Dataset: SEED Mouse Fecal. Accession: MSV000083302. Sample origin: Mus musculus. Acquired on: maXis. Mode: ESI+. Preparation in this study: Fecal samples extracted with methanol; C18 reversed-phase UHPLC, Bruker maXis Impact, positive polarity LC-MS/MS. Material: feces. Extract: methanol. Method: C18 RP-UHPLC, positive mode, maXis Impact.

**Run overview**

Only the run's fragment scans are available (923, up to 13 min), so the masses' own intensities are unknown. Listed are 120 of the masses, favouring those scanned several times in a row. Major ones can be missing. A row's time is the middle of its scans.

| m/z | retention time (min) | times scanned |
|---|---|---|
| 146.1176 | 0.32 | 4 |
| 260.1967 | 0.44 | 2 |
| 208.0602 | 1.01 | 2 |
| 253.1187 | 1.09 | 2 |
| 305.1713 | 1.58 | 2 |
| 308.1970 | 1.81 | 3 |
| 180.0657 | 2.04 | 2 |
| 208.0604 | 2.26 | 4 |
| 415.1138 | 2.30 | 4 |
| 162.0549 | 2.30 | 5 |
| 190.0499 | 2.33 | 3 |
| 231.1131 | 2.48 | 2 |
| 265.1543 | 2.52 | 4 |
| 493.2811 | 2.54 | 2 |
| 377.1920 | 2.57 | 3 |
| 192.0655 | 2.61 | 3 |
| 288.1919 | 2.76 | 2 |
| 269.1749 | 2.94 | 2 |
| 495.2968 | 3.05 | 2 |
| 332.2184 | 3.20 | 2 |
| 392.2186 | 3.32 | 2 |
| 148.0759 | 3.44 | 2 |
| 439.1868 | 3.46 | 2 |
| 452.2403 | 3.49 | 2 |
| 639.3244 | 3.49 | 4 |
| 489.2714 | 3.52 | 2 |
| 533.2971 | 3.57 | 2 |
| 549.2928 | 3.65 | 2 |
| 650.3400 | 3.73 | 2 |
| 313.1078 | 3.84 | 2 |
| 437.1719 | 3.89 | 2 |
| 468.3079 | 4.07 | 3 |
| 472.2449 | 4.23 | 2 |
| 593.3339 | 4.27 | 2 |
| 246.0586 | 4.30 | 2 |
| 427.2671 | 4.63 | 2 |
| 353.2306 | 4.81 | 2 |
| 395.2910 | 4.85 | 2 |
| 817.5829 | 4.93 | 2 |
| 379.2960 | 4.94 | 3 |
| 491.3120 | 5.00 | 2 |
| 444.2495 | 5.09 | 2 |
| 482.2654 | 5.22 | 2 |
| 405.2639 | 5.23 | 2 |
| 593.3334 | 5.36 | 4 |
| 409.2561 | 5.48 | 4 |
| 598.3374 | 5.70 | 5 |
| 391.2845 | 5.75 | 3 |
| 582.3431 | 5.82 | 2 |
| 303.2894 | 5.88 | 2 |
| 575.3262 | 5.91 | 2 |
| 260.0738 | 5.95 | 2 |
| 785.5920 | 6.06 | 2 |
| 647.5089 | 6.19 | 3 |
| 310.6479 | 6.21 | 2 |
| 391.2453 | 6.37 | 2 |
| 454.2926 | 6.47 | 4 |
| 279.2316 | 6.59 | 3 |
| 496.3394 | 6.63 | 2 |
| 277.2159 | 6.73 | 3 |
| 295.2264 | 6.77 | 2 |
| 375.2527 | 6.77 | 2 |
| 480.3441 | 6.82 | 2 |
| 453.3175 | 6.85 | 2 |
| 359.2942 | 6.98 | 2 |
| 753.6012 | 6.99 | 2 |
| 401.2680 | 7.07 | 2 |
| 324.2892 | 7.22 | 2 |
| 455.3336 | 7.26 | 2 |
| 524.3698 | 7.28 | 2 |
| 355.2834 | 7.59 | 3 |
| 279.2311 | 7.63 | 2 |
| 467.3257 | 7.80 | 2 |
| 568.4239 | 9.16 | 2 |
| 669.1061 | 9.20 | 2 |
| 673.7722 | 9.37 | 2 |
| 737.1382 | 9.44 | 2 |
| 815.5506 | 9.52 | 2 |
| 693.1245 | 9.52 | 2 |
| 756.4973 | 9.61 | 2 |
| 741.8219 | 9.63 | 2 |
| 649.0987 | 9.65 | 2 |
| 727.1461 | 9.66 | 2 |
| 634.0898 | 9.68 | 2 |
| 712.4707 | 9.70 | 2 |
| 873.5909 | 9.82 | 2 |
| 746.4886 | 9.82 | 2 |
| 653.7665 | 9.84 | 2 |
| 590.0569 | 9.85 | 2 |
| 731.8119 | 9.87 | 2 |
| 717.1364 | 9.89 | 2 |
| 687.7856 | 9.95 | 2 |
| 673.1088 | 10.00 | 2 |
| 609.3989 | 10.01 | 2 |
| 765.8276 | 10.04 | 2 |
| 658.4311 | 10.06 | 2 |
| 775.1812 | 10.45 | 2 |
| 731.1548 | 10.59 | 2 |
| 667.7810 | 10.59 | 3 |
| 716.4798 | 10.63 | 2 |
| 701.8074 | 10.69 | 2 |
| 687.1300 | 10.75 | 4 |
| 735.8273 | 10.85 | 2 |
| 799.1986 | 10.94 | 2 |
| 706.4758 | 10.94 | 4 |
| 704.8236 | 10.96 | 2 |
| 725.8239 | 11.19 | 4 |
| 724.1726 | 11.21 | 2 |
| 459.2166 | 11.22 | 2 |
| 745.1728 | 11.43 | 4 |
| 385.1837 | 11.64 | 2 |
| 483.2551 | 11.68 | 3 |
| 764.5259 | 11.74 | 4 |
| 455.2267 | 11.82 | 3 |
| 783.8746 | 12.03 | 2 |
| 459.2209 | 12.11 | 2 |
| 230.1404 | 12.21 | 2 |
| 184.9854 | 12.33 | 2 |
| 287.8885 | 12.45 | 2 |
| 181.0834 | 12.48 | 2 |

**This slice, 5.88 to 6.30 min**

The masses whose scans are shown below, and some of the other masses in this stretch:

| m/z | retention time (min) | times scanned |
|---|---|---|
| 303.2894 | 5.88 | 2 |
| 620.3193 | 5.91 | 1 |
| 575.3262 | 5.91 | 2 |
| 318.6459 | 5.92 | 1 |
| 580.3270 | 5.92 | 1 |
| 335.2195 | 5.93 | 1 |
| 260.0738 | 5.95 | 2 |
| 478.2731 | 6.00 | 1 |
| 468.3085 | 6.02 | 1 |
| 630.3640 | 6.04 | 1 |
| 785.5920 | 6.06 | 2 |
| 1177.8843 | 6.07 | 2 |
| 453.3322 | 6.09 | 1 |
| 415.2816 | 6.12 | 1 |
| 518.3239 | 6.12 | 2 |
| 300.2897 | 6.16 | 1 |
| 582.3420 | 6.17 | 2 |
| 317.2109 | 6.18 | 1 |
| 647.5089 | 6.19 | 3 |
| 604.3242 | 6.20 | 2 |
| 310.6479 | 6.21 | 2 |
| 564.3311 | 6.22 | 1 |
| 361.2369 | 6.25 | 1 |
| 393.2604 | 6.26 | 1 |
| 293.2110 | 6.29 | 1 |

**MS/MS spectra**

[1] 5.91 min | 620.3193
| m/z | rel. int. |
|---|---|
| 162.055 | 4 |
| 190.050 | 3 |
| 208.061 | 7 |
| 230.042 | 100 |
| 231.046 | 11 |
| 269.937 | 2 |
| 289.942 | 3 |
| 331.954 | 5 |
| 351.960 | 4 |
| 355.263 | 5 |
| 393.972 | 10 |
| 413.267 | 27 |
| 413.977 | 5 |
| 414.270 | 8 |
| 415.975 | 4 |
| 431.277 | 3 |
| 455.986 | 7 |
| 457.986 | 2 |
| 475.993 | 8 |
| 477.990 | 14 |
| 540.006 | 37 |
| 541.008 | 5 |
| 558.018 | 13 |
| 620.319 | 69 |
Tentative composition C34H47NNaO8+. Another ion of the same compound would help confirm this. Confidence 0.53.
Peak assignments:
m/z 620.319 C34H47NNaO8+ precursor
m/z 355.263 C24H35O2+
m/z 230.042 C10H9NNaO4+
m/z 208.061 C10H10NO4+
m/z 162.055 C9H8NO2+

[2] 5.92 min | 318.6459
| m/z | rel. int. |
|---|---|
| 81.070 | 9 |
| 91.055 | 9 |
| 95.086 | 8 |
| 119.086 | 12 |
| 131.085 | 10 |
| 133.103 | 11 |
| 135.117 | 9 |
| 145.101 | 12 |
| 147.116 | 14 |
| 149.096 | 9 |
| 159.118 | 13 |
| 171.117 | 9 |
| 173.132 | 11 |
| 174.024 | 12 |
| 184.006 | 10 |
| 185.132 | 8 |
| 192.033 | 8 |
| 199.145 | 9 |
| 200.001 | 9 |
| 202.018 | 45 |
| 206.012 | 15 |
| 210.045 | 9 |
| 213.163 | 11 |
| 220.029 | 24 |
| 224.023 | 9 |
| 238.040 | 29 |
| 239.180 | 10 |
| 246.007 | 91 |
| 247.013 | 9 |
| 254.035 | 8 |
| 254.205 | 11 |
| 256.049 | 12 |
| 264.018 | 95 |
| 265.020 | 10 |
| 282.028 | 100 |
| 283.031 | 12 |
Fragments with one fitting formula: 95.086 C7H11+, 81.070 C6H9+.

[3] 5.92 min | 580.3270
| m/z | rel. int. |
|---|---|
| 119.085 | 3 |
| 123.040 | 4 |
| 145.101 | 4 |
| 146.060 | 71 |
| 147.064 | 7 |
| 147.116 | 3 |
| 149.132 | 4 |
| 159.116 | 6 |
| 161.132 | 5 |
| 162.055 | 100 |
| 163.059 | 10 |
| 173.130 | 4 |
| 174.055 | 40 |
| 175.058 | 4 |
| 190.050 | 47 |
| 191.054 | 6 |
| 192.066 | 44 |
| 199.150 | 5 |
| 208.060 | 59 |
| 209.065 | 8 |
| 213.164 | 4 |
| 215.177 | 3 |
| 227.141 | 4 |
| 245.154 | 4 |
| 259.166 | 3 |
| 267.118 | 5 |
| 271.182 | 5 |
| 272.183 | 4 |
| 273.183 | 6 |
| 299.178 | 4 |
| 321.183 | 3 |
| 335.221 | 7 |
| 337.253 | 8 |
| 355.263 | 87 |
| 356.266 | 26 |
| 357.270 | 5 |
Fragments with one fitting formula: 161.132 C12H17+, 159.116 C12H15+.

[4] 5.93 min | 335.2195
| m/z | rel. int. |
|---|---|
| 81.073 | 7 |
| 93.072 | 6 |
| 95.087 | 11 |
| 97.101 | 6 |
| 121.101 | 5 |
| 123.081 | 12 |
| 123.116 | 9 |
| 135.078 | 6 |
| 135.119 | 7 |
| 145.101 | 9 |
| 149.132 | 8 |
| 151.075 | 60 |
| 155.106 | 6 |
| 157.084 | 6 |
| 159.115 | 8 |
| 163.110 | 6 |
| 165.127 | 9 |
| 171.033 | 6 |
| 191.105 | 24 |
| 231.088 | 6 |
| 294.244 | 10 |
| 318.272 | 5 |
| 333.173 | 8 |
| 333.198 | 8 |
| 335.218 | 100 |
Tentative composition C18H32NaO4+. Confidence 0.71.
Peak assignments:
m/z 335.218 C18H32NaO4+ precursor
m/z 191.105 C10H16NaO2+
m/z 165.127 C11H17O+
m/z 163.110 C9H16NaO+
m/z 157.084 C6H14NaO3+
m/z 155.106 C9H15O2+
m/z 151.075 C9H11O2+
m/z 149.132 C11H17+
m/z 145.101 C11H13+
m/z 135.078 C7H12NaO+
m/z 123.081 C8H11O+
m/z 121.101 C9H13+
m/z 97.101 C7H13+

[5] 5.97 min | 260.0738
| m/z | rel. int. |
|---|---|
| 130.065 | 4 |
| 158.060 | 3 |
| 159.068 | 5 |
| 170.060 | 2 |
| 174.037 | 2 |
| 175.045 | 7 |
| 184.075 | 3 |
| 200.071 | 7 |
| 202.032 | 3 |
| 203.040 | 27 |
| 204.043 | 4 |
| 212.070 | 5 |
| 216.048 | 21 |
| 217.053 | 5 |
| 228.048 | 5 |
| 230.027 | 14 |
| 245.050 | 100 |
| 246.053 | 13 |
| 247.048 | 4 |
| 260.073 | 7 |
Ion C14H14NO2S+, likely [M+H]+ of C14H13NO2S; structure open. Confidence 0.88.
Peak assignments:
m/z 260.073 C14H14NO2S+ precursor
m/z 245.050 C13H11NO2S+•
m/z 230.027 C12H8NO2S+ (C2H6 lost)
m/z 228.048 C13H10NOS+ (CH4O lost)
m/z 216.048 C12H10NOS+ (C2H4O lost)
m/z 212.070 C13H10NO2+ (CH4S lost)
m/z 203.040 C11H9NOS+•
m/z 200.071 C12H10NO2+ (C2H4S lost)

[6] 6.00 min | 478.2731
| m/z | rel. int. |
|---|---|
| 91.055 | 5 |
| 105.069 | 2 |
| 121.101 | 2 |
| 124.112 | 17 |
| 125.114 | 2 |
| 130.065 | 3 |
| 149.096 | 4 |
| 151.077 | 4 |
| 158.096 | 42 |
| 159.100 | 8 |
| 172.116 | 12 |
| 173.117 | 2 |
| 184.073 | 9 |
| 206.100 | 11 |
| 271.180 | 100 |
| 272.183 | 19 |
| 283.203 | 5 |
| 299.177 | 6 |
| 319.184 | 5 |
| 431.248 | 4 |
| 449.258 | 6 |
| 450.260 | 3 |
Fragments with one fitting formula: 158.096 C11H12N+, 124.112 C8H14N+. Tentative formulas, best first: C25H40N3O4S+, score 0.16.

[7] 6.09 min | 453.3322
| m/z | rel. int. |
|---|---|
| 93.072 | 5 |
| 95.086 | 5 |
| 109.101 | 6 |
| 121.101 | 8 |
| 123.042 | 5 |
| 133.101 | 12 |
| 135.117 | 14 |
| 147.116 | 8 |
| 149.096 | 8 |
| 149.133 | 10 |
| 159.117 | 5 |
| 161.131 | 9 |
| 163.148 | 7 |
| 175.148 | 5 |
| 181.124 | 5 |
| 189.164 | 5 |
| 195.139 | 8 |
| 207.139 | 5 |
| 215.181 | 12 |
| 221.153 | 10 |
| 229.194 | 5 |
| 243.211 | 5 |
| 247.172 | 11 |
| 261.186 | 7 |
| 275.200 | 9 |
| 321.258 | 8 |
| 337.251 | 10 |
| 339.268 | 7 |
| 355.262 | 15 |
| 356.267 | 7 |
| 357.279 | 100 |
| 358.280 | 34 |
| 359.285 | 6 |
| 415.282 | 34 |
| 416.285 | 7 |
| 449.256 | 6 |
Fragments with one fitting formula: 163.148 C12H19+, 149.133 C11H17+, 147.116 C11H15+, 135.117 C10H15+, 133.101 C10H13+, 121.101 C9H13+, 109.101 C8H13+.

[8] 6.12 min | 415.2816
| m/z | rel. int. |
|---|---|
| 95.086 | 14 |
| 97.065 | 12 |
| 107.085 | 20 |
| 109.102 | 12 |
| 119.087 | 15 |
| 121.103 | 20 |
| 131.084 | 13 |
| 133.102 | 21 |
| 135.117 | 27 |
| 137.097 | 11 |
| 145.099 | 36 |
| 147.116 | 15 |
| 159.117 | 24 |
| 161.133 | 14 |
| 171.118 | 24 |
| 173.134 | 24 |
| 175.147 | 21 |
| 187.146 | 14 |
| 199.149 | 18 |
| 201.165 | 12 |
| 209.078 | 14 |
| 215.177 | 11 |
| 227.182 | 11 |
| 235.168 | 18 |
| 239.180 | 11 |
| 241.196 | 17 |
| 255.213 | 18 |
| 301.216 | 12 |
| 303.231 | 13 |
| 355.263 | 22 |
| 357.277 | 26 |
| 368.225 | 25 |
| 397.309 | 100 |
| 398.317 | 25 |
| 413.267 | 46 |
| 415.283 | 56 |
Composition C24H40NaO4+; not identified further. Confidence 1.00. Class: Steroids and steroid derivatives.
Peak assignments:
m/z 415.283 C24H40NaO4+ precursor
m/z 355.263 C24H35O2+
m/z 301.216 C20H29O2+
m/z 241.196 C18H25+
m/z 235.168 C13H24NaO2+
m/z 209.078 C9H14NaO4+
m/z 175.147 C13H19+
m/z 171.118 C13H15+
m/z 161.133 C12H17+
m/z 159.117 C12H15+
m/z 147.116 C11H15+
m/z 135.117 C10H15+
m/z 133.102 C10H13+
m/z 109.102 C8H13+
m/z 107.085 C8H11+
m/z 97.065 C6H9O+
m/z 95.086 C7H11+

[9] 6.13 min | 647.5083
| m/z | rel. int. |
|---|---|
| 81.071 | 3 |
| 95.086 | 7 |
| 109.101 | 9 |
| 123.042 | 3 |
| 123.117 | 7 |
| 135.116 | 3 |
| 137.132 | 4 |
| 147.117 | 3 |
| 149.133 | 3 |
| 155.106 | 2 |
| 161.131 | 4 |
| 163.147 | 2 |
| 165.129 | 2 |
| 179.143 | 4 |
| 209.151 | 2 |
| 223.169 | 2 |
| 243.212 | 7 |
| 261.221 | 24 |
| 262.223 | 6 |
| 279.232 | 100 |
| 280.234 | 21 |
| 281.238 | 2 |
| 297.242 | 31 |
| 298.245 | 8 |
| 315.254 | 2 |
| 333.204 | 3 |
Tentative composition C36H71O9+. Confidence 0.57.
Peak assignments:
m/z 297.242 C18H33O3+
m/z 279.232 C18H31O2+
m/z 261.221 C18H29O+
m/z 243.212 C18H27+
m/z 137.132 C10H17+
m/z 123.117 C9H15+
m/z 109.101 C8H13+
m/z 95.086 C7H11+

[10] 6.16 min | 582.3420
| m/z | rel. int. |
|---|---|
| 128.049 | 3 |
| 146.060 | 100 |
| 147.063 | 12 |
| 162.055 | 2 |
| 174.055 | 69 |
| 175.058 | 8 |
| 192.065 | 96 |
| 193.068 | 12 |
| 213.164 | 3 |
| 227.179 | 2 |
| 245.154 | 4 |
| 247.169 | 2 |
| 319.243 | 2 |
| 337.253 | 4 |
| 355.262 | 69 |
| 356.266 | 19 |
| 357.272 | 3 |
Tentative composition C34H48NO7+. Another ion of the same compound would help confirm this. Confidence 0.80.
Peak assignments:
m/z 355.262 C24H35O2+
m/z 245.154 C16H21O2+
m/z 192.065 C10H10NO3+
m/z 174.055 C10H8NO2+
m/z 146.060 C9H8NO+

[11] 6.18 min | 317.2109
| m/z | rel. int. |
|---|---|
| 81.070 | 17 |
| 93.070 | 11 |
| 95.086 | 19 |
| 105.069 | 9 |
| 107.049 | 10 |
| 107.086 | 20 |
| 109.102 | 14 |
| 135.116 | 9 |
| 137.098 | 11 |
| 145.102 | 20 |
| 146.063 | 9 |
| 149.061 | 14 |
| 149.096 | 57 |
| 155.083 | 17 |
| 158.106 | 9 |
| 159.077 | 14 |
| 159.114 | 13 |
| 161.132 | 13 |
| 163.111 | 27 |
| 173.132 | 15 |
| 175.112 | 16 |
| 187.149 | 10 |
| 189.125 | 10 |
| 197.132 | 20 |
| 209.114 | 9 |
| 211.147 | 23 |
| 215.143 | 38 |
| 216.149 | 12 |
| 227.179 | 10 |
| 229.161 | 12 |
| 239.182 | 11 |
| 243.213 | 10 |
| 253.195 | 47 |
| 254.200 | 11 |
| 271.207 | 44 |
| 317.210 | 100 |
Ion C20H29O3+, likely [M+H]+ of C20H28O3; structure open. Confidence 0.82.
Peak assignments:
m/z 317.210 C20H29O3+ precursor
m/z 271.207 C19H27O+ (CH2O2 lost)
m/z 253.195 C19H25+ (CH2O2 + H2O lost)
m/z 227.179 C17H23+ (C3H6O3 lost)
m/z 215.143 C15H19O+
m/z 211.147 C16H19+
m/z 197.132 C15H17+
m/z 187.149 C14H19+
m/z 175.112 C12H15O+
m/z 173.132 C13H17+
m/z 163.111 C11H15O+
m/z 161.132 C12H17+
m/z 149.096 C10H13O+
m/z 145.102 C11H13+
m/z 135.116 C10H15+
m/z 109.102 C8H13+
m/z 107.086 C8H11+
m/z 107.049 C7H7O+
m/z 105.069 C8H9+
m/z 95.086 C7H11+
m/z 93.070 C7H9+
m/z 81.070 C6H9+
Structure candidates, most likely first:
7-oxo-13-epi-pimara-8,15-dien-18-oic acid, C=CC1(C)CCC2=C(C1)C(=O)CC1C(C)(C(=O)O)CCCC21C as [M+H]+, p=0.10
C=CC1(C)CCC2=C(CCC3C(C)(C(=O)O)CCCC23C)C1=O as [M+H]+, p=0.07
C=CC1(C)CC2CCC3C(C)(C(=O)O)CCCC3(C)C2=CC1=O as [M+H]+, p=0.05
CC(C)C1(O)C=C2C(=O)CC3C(C)(C(=O)O)CCCC3(C)C2CC1 as [M+H-H2O]+, p=0.05
CC(C)C1=CCC2C(=CCC3C(C)(C(=O)O)CCCC23C)C1=O as [M+H]+, p=0.04
other, p=0.69

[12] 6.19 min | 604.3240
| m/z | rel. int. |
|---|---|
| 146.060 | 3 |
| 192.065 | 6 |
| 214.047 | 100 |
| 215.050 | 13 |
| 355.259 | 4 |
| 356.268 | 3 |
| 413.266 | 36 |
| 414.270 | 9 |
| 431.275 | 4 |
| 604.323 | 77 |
Tentative composition C34H47NNaO7+. Confidence 0.64.
Peak assignments:
m/z 604.323 C34H47NNaO7+ precursor
m/z 413.266 C24H38NaO4+
m/z 214.047 C10H9NNaO3+
m/z 192.065 C10H10NO3+
Structure candidates for C34H47NO7 [M+Na]+, most likely first:
CC(CCC(=O)O)C1CCC2C3C(O)CC4CC(OC(=O)CC5C(=O)Nc6ccccc65)CCC4(C)C3CC(O)C12C (in silico), p=0.23
other, p=0.77

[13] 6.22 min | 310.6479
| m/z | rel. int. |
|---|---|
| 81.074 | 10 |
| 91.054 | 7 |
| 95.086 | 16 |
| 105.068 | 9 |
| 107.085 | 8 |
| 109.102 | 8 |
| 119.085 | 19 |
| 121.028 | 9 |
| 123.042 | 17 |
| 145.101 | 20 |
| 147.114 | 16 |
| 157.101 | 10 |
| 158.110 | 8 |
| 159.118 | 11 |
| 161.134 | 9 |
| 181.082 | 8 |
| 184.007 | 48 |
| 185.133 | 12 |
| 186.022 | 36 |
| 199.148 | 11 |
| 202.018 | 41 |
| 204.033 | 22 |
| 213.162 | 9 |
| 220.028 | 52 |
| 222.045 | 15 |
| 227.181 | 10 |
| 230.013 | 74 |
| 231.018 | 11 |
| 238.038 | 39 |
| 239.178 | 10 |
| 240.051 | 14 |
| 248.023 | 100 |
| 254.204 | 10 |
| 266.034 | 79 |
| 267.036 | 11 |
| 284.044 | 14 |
Fragments with one fitting formula: 109.102 C8H13+, 107.085 C8H11+, 91.054 C7H7+.

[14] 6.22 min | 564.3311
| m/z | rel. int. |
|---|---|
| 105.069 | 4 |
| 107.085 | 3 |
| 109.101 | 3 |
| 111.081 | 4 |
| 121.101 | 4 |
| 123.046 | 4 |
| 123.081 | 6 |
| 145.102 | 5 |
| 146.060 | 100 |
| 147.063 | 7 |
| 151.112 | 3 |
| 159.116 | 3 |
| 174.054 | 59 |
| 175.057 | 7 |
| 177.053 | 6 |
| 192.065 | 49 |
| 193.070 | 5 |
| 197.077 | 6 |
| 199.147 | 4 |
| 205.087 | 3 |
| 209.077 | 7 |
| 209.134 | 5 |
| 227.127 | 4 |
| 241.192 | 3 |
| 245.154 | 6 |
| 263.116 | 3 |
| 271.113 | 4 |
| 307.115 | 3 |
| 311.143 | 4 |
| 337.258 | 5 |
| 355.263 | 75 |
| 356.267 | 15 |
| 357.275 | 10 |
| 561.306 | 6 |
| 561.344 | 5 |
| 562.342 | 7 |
Ion C34H46NO6+, likely [M+H]+ of C34H45NO6; structure open. Confidence 0.85. Class: Steroids and steroid derivatives.
Peak assignments:
m/z 355.263 C24H35O2+
m/z 337.258 C17H37O6+
m/z 271.113 C20H15O+
m/z 245.154 C16H21O2+
m/z 227.127 C12H19O4+
m/z 192.065 C10H10NO3+
m/z 174.054 C10H8NO2+
m/z 146.060 C9H8NO+
m/z 123.081 C8H11O+
m/z 121.101 C9H13+
Structure candidates for C34H45NO6 [M+H]+, most likely first:
CC(CCC(=O)O)C1CCC2C3C(=O)CC4CC(OC(=O)CC5C(=O)Nc6ccccc65)CCC4(C)C3CCC12C (in silico), p=0.19
other, p=0.81

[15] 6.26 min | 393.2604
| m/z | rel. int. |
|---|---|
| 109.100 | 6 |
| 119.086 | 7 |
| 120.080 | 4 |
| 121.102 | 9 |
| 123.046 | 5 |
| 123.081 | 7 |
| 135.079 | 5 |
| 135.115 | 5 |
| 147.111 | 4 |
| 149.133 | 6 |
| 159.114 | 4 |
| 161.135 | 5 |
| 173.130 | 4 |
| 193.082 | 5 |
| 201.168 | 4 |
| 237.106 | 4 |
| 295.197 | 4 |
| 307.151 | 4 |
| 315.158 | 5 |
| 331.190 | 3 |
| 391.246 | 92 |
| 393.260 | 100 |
Tentative composition C21H38NaO5+.

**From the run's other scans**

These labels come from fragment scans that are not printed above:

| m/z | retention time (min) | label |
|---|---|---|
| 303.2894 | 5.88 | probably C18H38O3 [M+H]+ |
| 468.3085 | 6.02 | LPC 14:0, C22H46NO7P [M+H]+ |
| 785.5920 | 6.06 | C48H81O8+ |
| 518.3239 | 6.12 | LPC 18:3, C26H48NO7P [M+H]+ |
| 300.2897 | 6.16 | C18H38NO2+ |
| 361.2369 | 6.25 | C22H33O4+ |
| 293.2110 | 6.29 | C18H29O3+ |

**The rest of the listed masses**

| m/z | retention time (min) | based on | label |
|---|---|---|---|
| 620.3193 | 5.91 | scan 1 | tentatively C34H47NNaO8+ |
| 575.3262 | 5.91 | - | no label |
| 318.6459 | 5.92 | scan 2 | no label |
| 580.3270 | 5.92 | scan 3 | no label |
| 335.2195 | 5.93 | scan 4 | tentatively C18H32NaO4+ |
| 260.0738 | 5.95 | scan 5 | probably C14H13NO2S [M+H]+ |
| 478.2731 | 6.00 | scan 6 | no label |
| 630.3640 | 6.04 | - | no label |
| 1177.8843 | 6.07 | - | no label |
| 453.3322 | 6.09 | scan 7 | no label |
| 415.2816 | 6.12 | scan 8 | C24H40NaO4+ |
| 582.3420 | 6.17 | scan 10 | tentatively C34H48NO7+ |
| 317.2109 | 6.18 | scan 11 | probably C20H28O3 [M+H]+ |
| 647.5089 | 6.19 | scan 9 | tentatively C36H71O9+ |
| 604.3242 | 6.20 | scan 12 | tentatively C34H47NNaO7+ |
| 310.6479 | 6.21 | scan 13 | no label |
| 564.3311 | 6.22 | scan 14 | probably C34H45NO6 [M+H]+ |
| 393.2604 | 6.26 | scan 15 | tentatively C21H38NaO5+ |